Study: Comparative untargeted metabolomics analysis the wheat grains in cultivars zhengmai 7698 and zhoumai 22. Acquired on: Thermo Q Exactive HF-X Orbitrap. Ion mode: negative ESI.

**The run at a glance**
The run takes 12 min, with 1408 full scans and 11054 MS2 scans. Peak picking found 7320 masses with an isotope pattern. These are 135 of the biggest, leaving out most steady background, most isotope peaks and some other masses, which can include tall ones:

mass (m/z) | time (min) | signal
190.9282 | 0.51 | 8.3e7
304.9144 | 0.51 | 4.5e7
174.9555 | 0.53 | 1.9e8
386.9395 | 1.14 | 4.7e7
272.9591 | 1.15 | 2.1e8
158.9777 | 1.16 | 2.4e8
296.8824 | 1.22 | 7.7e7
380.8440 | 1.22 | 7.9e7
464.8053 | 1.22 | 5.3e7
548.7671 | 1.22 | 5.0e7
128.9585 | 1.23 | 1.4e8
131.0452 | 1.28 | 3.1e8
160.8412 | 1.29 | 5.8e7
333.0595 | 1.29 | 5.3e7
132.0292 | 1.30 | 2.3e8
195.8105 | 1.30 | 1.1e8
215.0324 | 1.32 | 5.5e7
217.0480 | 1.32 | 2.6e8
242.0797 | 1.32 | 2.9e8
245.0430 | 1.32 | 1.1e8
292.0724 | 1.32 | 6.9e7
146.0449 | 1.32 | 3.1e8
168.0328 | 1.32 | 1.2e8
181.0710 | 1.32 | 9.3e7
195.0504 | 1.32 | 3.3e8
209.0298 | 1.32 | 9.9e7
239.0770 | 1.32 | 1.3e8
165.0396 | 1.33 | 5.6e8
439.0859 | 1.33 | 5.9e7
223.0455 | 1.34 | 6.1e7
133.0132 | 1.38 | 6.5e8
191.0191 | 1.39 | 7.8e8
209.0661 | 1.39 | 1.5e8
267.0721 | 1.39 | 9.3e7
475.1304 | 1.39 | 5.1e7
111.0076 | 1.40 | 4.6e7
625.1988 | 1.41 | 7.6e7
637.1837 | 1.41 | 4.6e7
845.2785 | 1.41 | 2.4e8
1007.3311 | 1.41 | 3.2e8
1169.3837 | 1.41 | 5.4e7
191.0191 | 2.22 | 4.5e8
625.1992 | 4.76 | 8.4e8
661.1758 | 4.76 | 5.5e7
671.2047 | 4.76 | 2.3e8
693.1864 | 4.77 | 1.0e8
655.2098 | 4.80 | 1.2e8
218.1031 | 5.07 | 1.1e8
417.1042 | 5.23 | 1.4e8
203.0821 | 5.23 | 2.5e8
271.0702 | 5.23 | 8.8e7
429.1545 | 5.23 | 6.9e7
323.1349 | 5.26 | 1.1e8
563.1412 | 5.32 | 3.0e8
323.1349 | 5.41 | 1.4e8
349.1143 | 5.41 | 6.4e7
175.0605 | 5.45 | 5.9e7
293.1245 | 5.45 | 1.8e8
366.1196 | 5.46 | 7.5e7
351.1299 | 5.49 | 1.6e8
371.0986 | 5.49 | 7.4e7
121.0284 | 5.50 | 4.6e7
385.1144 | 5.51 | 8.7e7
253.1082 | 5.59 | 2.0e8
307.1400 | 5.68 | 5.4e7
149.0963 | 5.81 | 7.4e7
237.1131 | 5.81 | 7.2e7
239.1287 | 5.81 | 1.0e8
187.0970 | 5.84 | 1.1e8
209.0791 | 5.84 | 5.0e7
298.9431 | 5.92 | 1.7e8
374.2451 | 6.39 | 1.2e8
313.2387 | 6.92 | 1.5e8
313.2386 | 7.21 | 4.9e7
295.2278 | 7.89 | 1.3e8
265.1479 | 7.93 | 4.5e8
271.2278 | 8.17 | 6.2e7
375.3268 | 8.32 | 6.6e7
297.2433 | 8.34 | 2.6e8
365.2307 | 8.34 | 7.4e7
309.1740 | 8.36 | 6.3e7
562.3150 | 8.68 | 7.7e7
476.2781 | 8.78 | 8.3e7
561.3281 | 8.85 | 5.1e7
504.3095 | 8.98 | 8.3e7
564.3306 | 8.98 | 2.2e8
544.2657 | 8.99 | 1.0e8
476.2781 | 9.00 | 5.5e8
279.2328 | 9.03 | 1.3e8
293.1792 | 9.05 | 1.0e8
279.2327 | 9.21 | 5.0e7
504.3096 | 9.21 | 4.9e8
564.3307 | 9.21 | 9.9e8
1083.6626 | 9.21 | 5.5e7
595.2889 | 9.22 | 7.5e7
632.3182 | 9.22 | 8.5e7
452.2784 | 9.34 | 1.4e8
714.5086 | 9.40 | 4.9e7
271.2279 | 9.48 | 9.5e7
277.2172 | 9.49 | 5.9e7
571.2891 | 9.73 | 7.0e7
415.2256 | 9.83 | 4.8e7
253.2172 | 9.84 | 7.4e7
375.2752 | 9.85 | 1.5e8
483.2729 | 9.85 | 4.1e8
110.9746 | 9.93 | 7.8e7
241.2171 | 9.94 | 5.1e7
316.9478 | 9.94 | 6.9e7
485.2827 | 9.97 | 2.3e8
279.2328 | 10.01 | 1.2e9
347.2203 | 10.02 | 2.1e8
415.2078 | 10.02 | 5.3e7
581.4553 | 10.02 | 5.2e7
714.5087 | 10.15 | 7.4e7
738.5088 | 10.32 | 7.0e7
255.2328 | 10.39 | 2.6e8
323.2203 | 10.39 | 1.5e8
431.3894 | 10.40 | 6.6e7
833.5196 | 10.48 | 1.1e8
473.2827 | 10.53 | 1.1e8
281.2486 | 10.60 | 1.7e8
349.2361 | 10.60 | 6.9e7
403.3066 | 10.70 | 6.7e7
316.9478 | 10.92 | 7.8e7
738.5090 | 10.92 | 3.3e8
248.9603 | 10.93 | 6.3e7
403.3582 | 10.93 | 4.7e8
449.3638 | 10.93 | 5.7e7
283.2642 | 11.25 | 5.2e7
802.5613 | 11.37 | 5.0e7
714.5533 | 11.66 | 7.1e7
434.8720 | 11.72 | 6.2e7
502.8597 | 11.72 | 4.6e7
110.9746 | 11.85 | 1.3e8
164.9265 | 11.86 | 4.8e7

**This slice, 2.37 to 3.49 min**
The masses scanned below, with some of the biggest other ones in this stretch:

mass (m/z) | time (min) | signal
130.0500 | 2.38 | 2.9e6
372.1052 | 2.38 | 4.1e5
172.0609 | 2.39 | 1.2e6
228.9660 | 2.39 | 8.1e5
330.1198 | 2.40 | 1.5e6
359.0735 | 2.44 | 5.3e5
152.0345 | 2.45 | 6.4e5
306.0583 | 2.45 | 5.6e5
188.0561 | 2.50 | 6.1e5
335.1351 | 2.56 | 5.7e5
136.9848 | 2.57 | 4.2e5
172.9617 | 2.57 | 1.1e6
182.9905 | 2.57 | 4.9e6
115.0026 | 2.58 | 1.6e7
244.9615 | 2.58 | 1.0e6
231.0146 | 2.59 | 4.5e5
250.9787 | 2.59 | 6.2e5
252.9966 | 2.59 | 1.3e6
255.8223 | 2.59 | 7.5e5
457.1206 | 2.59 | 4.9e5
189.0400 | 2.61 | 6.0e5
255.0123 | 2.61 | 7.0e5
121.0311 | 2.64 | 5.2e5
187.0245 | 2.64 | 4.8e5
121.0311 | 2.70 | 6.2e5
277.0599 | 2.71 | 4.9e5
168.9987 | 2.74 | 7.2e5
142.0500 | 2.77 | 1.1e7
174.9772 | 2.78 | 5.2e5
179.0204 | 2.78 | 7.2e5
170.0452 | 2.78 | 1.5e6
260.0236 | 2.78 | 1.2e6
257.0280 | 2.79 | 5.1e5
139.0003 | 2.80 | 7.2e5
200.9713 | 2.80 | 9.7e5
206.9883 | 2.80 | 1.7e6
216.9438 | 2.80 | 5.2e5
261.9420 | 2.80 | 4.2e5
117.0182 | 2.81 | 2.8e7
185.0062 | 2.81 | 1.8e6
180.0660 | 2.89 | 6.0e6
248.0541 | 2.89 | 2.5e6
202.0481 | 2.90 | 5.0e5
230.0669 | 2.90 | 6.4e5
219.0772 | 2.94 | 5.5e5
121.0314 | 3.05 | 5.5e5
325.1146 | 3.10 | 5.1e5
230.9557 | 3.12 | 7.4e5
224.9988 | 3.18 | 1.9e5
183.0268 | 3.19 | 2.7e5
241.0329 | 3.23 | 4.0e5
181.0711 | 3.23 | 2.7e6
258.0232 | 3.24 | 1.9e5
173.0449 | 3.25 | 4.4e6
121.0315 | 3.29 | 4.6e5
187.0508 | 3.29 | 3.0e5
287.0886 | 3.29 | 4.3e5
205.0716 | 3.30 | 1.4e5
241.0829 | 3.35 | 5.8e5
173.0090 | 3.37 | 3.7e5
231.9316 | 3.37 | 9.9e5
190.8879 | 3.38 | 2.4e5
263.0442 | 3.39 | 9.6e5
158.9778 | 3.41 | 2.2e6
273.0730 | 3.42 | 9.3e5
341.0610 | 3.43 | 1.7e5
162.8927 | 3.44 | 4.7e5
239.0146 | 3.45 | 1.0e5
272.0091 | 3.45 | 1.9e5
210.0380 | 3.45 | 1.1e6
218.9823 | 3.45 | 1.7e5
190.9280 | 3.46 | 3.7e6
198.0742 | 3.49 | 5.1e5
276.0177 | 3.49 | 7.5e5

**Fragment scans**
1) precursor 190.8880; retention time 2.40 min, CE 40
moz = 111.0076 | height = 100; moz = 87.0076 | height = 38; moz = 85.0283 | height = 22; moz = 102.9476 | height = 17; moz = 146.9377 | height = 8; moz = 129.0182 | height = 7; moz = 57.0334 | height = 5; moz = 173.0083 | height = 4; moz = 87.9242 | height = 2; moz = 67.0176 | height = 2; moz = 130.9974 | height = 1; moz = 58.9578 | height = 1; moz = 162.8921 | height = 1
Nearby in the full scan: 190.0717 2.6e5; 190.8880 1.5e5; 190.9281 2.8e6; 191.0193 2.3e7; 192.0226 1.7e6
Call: No confident formula. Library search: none. The spectrum may be mixed.

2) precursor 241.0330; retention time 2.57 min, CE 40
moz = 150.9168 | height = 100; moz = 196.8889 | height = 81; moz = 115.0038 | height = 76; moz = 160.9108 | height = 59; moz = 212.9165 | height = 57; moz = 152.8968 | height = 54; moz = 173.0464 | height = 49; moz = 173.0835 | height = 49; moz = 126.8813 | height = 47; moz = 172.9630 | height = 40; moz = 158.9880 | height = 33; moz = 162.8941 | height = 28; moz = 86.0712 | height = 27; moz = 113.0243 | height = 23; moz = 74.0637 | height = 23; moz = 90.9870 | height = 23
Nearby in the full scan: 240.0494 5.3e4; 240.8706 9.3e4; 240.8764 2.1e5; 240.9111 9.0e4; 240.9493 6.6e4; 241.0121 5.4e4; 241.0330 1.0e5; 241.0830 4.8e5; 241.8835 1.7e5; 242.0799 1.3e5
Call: Best ion formula, uncertain: C8H10NaO7-. Another ion of the same compound would help confirm this. Some main peaks are unassigned, so the spectrum may be mixed. The spectrum may be mixed.

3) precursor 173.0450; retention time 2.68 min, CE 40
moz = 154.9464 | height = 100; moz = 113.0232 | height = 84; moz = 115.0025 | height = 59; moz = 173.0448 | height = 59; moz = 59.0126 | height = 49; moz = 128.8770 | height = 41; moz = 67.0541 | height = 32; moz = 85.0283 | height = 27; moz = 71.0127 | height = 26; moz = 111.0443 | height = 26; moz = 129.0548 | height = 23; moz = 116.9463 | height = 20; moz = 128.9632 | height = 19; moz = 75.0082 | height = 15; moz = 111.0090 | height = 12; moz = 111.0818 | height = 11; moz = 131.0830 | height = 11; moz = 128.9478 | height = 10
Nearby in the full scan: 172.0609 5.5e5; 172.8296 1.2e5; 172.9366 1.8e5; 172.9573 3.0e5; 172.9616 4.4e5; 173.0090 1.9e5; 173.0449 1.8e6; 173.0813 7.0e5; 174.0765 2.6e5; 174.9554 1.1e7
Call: Best ion formula, uncertain: C7H9O5-. Estimated probability 0.85. The spectrum may be mixed.
Peak assignments:
173.0448: C7H9O5- (precursor)
129.0548: C6H9O3-
115.0025: C4H3O4-
113.0232: C5H5O3-
111.0443: C6H7O2-
111.0090: C5H3O3-
85.0283: C4H5O2-
75.0082: C2H3O3-
71.0127: C3H3O2-
67.0541: C5H7-
59.0126: C2H3O2-

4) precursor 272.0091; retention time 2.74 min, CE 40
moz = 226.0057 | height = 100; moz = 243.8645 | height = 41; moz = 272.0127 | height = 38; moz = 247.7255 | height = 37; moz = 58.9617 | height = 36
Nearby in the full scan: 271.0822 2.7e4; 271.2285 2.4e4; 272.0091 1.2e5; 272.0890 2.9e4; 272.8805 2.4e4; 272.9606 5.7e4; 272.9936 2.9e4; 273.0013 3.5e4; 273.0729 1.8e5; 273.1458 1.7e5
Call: Reads as inorganic or metal-containing ion. Estimated probability 0.65.

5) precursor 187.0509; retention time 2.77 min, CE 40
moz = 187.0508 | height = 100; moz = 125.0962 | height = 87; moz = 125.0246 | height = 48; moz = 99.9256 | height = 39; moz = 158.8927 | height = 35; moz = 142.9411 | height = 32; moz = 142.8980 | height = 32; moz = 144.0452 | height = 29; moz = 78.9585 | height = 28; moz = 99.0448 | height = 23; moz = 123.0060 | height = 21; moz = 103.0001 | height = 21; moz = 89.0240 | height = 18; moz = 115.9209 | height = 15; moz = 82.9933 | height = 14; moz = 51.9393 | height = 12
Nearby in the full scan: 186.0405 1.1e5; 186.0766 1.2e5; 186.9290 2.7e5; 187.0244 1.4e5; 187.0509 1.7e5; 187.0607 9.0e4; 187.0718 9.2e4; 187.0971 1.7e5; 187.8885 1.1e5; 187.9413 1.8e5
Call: No confident formula. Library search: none. The spectrum may be mixed.

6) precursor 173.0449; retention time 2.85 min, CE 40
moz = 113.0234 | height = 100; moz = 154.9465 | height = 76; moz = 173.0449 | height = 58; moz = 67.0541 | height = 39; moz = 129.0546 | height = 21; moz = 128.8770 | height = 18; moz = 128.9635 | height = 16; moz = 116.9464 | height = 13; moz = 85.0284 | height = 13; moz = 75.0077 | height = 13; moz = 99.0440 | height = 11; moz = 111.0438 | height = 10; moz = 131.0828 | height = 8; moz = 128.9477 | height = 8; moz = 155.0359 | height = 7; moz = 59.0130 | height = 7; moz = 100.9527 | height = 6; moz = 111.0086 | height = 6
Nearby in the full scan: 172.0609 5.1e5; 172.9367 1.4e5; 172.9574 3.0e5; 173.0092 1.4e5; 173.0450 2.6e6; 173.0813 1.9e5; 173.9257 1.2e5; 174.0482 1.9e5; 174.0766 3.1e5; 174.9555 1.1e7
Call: Best ion formula, uncertain: C7H9O5-. Estimated probability 0.83.
Peak assignments:
173.0449: C7H9O5- (precursor)
129.0546: C6H9O3-
113.0234: C5H5O3-
111.0438: C6H7O2-
111.0086: C5H3O3-
99.0440: C5H7O2-
85.0284: C4H5O2-
75.0077: C2H3O3-
67.0541: C5H7-
59.0130: C2H3O2-

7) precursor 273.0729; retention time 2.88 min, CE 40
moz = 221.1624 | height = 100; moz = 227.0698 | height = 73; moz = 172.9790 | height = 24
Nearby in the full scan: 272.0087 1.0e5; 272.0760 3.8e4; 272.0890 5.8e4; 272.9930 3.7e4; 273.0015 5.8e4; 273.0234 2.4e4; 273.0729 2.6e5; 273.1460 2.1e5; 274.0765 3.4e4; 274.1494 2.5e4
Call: Best ion formula, uncertain: C10H13N2O7-. Some main peaks are unassigned, so the spectrum may be mixed. The spectrum may be mixed.

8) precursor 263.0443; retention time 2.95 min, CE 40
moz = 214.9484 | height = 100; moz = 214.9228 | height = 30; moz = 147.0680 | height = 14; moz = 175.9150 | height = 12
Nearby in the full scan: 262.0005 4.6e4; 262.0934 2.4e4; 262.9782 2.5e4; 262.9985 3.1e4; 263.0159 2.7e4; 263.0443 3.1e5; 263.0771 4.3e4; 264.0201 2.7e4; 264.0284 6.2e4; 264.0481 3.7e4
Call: Appears at about the same time as scan 7, and together they fit one molecule, C9H12N2O5, as [M+HCOO]- there and [M+Cl]- here. Without that clue: Reads as inorganic or metal-containing ion. Estimated probability 0.65.

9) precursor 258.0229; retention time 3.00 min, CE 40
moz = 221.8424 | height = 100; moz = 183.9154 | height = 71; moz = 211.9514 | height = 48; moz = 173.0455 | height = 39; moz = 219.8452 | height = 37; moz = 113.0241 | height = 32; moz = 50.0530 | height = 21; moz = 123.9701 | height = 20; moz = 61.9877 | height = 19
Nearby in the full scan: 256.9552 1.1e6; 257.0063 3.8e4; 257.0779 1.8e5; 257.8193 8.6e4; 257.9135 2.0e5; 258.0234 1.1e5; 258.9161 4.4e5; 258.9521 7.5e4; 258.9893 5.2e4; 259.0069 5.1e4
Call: Reads as inorganic or metal-containing ion. Estimated probability 0.80. The spectrum may be mixed.

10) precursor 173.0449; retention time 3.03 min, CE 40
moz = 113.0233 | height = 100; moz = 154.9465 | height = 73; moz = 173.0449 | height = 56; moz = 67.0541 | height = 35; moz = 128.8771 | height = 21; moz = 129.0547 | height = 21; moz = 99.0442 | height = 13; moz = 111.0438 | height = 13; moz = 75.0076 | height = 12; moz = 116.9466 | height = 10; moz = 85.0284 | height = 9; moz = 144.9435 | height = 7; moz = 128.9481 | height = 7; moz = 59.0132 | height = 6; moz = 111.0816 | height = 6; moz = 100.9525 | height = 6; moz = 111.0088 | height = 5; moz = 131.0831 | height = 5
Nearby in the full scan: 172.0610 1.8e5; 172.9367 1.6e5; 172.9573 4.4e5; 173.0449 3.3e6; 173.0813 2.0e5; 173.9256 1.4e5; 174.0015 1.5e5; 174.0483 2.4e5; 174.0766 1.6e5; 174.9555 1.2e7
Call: Best ion formula, uncertain: C7H9O5-. Estimated probability 0.83.
Peak assignments:
173.0449: C7H9O5- (precursor)
129.0547: C6H9O3-
113.0233: C5H5O3-
111.0438: C6H7O2-
111.0088: C5H3O3-
99.0442: C5H7O2-
85.0284: C4H5O2-
75.0076: C2H3O3-
67.0541: C5H7-
59.0132: C2H3O2-

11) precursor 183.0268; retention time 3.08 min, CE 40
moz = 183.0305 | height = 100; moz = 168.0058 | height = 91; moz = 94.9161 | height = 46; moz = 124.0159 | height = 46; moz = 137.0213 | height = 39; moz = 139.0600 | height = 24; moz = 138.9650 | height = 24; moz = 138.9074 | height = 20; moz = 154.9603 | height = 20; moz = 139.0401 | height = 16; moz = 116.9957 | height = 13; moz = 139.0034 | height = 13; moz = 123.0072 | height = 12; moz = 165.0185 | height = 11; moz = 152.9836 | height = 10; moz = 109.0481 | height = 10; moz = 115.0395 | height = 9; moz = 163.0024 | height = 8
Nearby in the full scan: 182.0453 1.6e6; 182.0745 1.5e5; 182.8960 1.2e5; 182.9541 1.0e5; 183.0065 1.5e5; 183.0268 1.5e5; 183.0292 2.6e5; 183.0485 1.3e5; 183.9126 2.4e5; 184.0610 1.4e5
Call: Neutral losses: CH2O2 to 137.0213. No confident formula. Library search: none. The spectrum may be mixed.

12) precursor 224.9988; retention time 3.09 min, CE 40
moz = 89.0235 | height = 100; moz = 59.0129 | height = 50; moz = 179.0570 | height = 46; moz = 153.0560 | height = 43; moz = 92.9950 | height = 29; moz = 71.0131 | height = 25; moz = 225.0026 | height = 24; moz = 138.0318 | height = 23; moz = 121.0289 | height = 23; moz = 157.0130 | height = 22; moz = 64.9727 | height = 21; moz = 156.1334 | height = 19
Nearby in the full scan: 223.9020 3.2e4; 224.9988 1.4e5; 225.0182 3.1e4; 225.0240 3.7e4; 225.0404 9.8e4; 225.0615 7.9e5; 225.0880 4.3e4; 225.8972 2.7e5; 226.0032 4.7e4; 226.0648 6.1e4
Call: No confident formula. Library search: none. The spectrum may be mixed.

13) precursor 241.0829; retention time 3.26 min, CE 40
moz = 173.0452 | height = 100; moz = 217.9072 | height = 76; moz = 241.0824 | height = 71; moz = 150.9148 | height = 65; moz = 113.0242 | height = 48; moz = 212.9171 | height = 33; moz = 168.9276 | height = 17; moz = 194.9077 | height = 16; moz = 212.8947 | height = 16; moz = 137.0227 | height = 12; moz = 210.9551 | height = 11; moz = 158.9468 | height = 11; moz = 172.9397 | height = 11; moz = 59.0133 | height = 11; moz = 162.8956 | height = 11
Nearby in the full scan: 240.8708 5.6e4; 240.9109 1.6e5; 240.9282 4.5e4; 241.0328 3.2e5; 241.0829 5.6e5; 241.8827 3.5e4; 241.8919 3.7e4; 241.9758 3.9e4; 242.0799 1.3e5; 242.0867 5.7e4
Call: Reads as inorganic or metal-containing ion. A better scan would help confirm this. Estimated probability 0.78. The spectrum may be mixed.

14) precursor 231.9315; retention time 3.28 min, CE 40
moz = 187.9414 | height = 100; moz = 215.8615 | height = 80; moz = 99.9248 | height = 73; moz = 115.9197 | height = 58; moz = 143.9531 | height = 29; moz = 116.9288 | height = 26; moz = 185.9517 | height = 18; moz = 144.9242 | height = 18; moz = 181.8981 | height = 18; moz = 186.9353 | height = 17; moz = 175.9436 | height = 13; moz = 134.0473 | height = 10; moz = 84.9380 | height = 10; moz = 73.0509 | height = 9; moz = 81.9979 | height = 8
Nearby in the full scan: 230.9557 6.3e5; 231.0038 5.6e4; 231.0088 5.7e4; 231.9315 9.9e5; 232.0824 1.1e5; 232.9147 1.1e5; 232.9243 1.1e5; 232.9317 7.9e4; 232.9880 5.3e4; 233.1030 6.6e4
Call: Reads as inorganic or metal-containing ion. Estimated probability 0.80.

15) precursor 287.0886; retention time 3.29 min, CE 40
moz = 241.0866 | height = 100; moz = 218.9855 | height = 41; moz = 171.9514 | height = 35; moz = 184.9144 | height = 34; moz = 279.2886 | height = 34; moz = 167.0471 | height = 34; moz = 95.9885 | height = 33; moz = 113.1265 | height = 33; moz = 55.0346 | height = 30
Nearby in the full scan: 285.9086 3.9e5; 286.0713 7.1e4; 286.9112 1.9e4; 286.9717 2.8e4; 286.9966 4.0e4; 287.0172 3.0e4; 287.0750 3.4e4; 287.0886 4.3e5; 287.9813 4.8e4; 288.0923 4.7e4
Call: Best ion formula, uncertain: C11H15N2O7-. Some main peaks are unassigned, so the spectrum may be mixed.

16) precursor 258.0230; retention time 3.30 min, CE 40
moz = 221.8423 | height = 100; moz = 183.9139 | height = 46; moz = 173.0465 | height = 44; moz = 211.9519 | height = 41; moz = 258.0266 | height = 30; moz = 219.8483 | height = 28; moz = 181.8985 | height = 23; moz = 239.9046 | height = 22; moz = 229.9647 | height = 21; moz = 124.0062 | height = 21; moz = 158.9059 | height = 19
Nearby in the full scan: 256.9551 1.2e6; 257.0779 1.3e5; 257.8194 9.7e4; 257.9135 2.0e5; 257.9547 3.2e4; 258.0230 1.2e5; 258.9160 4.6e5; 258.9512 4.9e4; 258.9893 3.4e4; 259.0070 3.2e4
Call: Reads as inorganic or metal-containing ion. Estimated probability 0.80. The spectrum may be mixed.

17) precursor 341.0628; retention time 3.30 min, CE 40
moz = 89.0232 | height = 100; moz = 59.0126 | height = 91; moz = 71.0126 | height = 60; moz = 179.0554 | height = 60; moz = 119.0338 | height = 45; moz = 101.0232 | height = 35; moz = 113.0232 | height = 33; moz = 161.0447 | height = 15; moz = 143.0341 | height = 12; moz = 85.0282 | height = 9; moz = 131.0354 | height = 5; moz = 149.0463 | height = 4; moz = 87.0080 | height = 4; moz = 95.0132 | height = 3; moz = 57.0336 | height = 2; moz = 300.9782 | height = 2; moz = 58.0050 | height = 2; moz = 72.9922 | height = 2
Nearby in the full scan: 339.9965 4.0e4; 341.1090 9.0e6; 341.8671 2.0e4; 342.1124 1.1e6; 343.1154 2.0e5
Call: This mass peaks at the same time as that of scan 7, and together they fit one molecule, C9H12N2O5, as [M+HCOO]- there and [M+HCOO+HCOONa]- here. Going by this scan only: No confident formula. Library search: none. The spectrum may be mixed.

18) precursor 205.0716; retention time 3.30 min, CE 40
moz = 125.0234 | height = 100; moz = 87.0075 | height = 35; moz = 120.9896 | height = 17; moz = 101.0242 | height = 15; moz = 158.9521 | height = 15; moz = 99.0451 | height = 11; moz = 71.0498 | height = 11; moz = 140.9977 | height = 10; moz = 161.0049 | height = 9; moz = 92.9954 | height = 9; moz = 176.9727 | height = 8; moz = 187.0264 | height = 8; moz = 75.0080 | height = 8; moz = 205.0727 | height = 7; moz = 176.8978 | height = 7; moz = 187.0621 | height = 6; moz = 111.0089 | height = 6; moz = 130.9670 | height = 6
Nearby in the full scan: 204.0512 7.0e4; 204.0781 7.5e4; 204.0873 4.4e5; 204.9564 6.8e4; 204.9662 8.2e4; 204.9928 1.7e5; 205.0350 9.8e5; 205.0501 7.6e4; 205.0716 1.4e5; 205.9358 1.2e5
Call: Best ion formula, uncertain: C8H13O6-. Estimated probability 0.60. The spectrum may be mixed.
Peak assignments:
205.0727: C8H13O6- (precursor)
125.0234: C6H5O3-
111.0089: C5H3O3-
101.0242: C4H5O3-
99.0451: C5H7O2-
87.0075: C3H3O3-
75.0080: C2H3O3-
71.0498: C4H7O-

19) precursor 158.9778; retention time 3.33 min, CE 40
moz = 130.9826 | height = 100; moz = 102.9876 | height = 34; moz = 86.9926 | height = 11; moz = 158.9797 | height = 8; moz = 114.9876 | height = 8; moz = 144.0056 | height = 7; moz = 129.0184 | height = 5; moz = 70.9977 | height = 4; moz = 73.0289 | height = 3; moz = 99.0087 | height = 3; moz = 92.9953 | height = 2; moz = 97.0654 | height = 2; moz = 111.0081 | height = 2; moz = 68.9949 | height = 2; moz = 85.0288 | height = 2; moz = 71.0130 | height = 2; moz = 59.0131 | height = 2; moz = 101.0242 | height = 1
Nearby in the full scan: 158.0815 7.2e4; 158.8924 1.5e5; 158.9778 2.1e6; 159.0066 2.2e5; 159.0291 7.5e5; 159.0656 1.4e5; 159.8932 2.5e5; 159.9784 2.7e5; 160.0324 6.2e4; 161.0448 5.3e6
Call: Likely magnesium adduct ion: MgC3H3O6-. Estimated probability 0.86.

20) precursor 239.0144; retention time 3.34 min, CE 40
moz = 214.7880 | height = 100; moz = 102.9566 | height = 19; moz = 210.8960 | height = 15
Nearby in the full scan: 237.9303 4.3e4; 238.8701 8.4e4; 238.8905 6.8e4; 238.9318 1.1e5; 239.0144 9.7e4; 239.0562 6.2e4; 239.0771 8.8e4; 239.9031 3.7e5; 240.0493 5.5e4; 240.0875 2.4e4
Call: Reads as inorganic or metal-containing ion. A better scan would help confirm this. Estimated probability 0.78. The spectrum may be mixed.

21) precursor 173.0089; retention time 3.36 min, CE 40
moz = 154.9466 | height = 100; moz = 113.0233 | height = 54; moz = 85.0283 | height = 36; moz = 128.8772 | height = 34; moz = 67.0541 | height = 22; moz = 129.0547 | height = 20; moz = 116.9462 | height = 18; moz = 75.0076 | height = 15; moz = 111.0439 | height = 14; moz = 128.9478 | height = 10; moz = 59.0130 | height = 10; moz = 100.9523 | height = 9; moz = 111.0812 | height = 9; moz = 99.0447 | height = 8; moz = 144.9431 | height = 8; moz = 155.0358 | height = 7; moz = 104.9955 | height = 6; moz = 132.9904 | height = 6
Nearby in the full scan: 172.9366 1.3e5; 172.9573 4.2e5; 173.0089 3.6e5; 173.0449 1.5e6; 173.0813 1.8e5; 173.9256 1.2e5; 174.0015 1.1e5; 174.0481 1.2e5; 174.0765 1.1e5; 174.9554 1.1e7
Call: Best ion formula, uncertain: C6H5O6-. Some main peaks are unassigned, so the spectrum may be mixed. The spectrum may be mixed.

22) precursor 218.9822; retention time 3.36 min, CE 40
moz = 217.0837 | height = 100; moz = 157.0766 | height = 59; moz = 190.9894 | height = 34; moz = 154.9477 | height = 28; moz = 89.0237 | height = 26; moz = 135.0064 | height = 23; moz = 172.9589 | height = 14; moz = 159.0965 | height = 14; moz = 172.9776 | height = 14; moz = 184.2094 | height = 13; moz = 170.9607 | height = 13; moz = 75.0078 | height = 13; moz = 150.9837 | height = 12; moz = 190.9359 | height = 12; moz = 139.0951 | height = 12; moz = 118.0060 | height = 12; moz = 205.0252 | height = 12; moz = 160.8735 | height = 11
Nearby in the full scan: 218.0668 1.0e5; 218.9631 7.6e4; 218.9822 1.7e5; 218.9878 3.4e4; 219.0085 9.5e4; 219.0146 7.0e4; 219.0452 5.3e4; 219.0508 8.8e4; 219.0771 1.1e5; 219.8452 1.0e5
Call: No confident formula. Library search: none. The spectrum may be mixed.

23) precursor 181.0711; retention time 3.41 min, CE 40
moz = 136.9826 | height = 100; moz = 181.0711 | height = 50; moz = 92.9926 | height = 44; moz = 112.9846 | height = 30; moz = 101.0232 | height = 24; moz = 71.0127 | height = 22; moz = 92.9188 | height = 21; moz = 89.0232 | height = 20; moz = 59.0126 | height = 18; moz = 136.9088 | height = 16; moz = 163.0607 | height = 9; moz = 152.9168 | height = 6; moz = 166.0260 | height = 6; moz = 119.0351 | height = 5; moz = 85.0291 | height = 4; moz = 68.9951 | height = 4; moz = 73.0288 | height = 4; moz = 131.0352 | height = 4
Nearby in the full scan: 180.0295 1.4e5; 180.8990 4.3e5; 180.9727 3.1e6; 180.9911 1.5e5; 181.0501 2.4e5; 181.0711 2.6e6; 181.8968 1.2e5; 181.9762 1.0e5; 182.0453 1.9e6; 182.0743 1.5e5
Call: Ion formula C6H13O6-; adduct and structure open. Some main peaks are unassigned, so the spectrum may be mixed. The spectrum may be mixed.

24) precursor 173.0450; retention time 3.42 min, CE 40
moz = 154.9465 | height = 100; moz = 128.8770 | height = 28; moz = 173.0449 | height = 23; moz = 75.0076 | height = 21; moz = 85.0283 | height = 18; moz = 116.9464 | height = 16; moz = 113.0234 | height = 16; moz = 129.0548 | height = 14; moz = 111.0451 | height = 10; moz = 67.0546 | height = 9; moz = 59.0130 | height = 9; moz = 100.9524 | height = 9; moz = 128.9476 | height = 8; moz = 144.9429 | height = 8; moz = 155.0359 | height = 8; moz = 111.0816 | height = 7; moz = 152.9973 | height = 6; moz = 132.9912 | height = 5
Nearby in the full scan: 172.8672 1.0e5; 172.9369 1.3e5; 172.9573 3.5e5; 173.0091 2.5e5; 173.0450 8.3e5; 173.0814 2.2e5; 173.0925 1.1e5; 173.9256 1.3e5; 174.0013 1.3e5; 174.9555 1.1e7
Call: Best ion formula, uncertain: C7H9O5-. Some main peaks are unassigned, so the spectrum may be mixed. The spectrum may be mixed.

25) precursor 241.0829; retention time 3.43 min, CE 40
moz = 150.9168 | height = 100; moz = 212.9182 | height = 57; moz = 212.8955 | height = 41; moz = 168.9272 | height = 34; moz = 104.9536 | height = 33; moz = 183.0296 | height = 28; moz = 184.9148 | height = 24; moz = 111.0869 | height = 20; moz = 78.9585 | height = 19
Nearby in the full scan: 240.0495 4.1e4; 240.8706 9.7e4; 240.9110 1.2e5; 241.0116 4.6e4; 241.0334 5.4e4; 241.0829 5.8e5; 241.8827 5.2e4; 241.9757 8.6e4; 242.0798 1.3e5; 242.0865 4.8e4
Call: Reads as inorganic or metal-containing ion. A better scan would help confirm this. Estimated probability 0.78. The spectrum may be mixed.

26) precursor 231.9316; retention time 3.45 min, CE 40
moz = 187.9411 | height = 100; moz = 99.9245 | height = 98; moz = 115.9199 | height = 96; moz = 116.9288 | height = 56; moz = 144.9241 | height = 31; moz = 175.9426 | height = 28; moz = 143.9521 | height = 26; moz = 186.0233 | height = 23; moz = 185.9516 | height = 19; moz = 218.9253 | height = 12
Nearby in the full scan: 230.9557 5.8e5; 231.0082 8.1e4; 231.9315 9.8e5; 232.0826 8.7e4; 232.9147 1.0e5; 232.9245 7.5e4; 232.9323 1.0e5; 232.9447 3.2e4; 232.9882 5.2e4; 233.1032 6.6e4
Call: Reads as inorganic or metal-containing ion. Estimated probability 0.80.

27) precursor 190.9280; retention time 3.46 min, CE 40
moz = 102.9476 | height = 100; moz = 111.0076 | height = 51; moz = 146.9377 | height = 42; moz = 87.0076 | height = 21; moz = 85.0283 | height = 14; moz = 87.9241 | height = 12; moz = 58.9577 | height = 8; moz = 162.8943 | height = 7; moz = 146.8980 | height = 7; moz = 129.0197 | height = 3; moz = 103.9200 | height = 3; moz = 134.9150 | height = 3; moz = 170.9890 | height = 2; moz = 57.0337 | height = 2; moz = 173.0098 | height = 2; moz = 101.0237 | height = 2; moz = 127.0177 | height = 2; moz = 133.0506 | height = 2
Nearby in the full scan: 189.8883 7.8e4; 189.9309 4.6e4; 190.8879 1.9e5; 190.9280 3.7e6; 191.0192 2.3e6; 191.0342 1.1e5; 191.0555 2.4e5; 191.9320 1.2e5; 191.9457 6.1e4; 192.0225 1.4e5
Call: Reads as inorganic or metal-containing ion. Estimated probability 0.80.

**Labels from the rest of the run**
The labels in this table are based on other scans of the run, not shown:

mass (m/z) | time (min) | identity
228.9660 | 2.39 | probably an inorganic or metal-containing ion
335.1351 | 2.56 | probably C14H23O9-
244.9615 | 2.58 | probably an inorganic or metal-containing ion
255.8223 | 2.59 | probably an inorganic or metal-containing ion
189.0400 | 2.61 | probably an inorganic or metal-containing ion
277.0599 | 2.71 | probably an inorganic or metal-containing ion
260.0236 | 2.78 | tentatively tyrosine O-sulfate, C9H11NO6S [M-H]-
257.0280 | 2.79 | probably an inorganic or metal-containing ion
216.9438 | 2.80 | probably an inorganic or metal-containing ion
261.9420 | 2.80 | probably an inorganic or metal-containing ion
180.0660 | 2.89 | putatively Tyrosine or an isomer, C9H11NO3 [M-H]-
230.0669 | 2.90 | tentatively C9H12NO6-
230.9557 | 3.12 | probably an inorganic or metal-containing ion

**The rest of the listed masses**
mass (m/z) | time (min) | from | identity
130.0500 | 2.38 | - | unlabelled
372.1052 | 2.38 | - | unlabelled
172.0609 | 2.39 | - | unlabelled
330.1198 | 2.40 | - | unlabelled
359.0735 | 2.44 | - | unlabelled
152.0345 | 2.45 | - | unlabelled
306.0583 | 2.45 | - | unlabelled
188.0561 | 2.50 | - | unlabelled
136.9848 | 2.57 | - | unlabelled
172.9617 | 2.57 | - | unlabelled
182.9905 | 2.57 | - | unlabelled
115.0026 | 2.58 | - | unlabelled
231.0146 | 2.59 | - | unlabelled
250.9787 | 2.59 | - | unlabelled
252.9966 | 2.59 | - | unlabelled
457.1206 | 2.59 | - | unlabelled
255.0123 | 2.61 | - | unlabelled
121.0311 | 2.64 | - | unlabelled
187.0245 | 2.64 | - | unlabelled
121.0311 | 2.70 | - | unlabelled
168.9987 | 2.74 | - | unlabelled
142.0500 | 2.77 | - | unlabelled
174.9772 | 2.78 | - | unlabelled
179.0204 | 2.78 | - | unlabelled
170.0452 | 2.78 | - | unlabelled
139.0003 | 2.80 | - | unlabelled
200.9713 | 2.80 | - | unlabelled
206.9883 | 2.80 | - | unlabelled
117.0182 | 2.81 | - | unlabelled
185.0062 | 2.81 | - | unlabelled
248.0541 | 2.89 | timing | probably [M-H+HCOONa]- of the molecule that gives 180.0660 (putatively Tyrosine or an isomer)
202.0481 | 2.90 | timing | probably [M+Na-2H]- of the molecule that gives 180.0660 (putatively Tyrosine or an isomer)
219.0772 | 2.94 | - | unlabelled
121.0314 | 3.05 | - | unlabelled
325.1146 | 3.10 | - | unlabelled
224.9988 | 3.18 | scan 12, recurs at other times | unlabelled (perhaps background, or a peak's tail)
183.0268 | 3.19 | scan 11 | unlabelled
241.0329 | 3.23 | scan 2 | tentatively C8H10NaO7- (the spectrum may be mixed)
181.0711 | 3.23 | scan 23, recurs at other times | probably C6H13O6- (the spectrum may be mixed) (perhaps background, or a peak's tail)
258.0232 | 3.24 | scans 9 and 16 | probably an inorganic or metal-containing ion
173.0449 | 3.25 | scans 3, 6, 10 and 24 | tentatively C7H9O5- (the spectrum may be mixed)
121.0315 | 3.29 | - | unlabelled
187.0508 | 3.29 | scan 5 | unlabelled
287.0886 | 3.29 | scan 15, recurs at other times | tentatively C11H15N2O7- (the spectrum may be mixed) (perhaps background, or a peak's tail)
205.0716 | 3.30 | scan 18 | tentatively C8H13O6- (the spectrum may be mixed)
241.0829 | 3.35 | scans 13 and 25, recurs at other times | probably an inorganic or metal-containing ion (perhaps background, or a peak's tail)
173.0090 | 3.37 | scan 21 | tentatively C6H5O6- (the spectrum may be mixed)
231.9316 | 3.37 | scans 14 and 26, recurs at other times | probably an inorganic or metal-containing ion (perhaps background, or a peak's tail)
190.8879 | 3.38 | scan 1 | unlabelled
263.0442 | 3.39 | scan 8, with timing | probably [M+Cl]- of the molecule that gives 273.0730 (tentatively C9H12N2O5)
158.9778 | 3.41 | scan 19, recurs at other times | probably a magnesium adduct ion (perhaps background, or a peak's tail)
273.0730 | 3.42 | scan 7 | tentatively C10H13N2O7- (the spectrum may be mixed), which with 263.0442 and 341.0610 fits [M+HCOO]- of C9H12N2O5
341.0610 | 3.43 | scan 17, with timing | probably [M+HCOO+HCOONa]- of the molecule that gives 273.0730 (tentatively C9H12N2O5)
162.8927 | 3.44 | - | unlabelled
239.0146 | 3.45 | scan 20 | probably an inorganic or metal-containing ion
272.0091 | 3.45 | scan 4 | probably an inorganic or metal-containing ion
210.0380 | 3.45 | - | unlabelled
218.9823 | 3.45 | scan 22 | unlabelled
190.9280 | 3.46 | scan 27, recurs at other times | probably an inorganic or metal-containing ion (perhaps background, or a peak's tail)
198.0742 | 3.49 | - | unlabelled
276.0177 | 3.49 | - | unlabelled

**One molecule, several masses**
- At 2.89 min, 3 masses probably come from one molecule, putatively Tyrosine or an isomer (C9H11NO3): 180.0660 [M-H]-, 202.0481 [M+Na-2H]- and 248.0541 [M-H+HCOONa]-.
- At 3.42 min, 3 masses probably come from one molecule, C9H12N2O5: 273.0730 [M+HCOO]-, 263.0442 [M+Cl]- and 341.0610 [M+HCOO+HCOONa]-.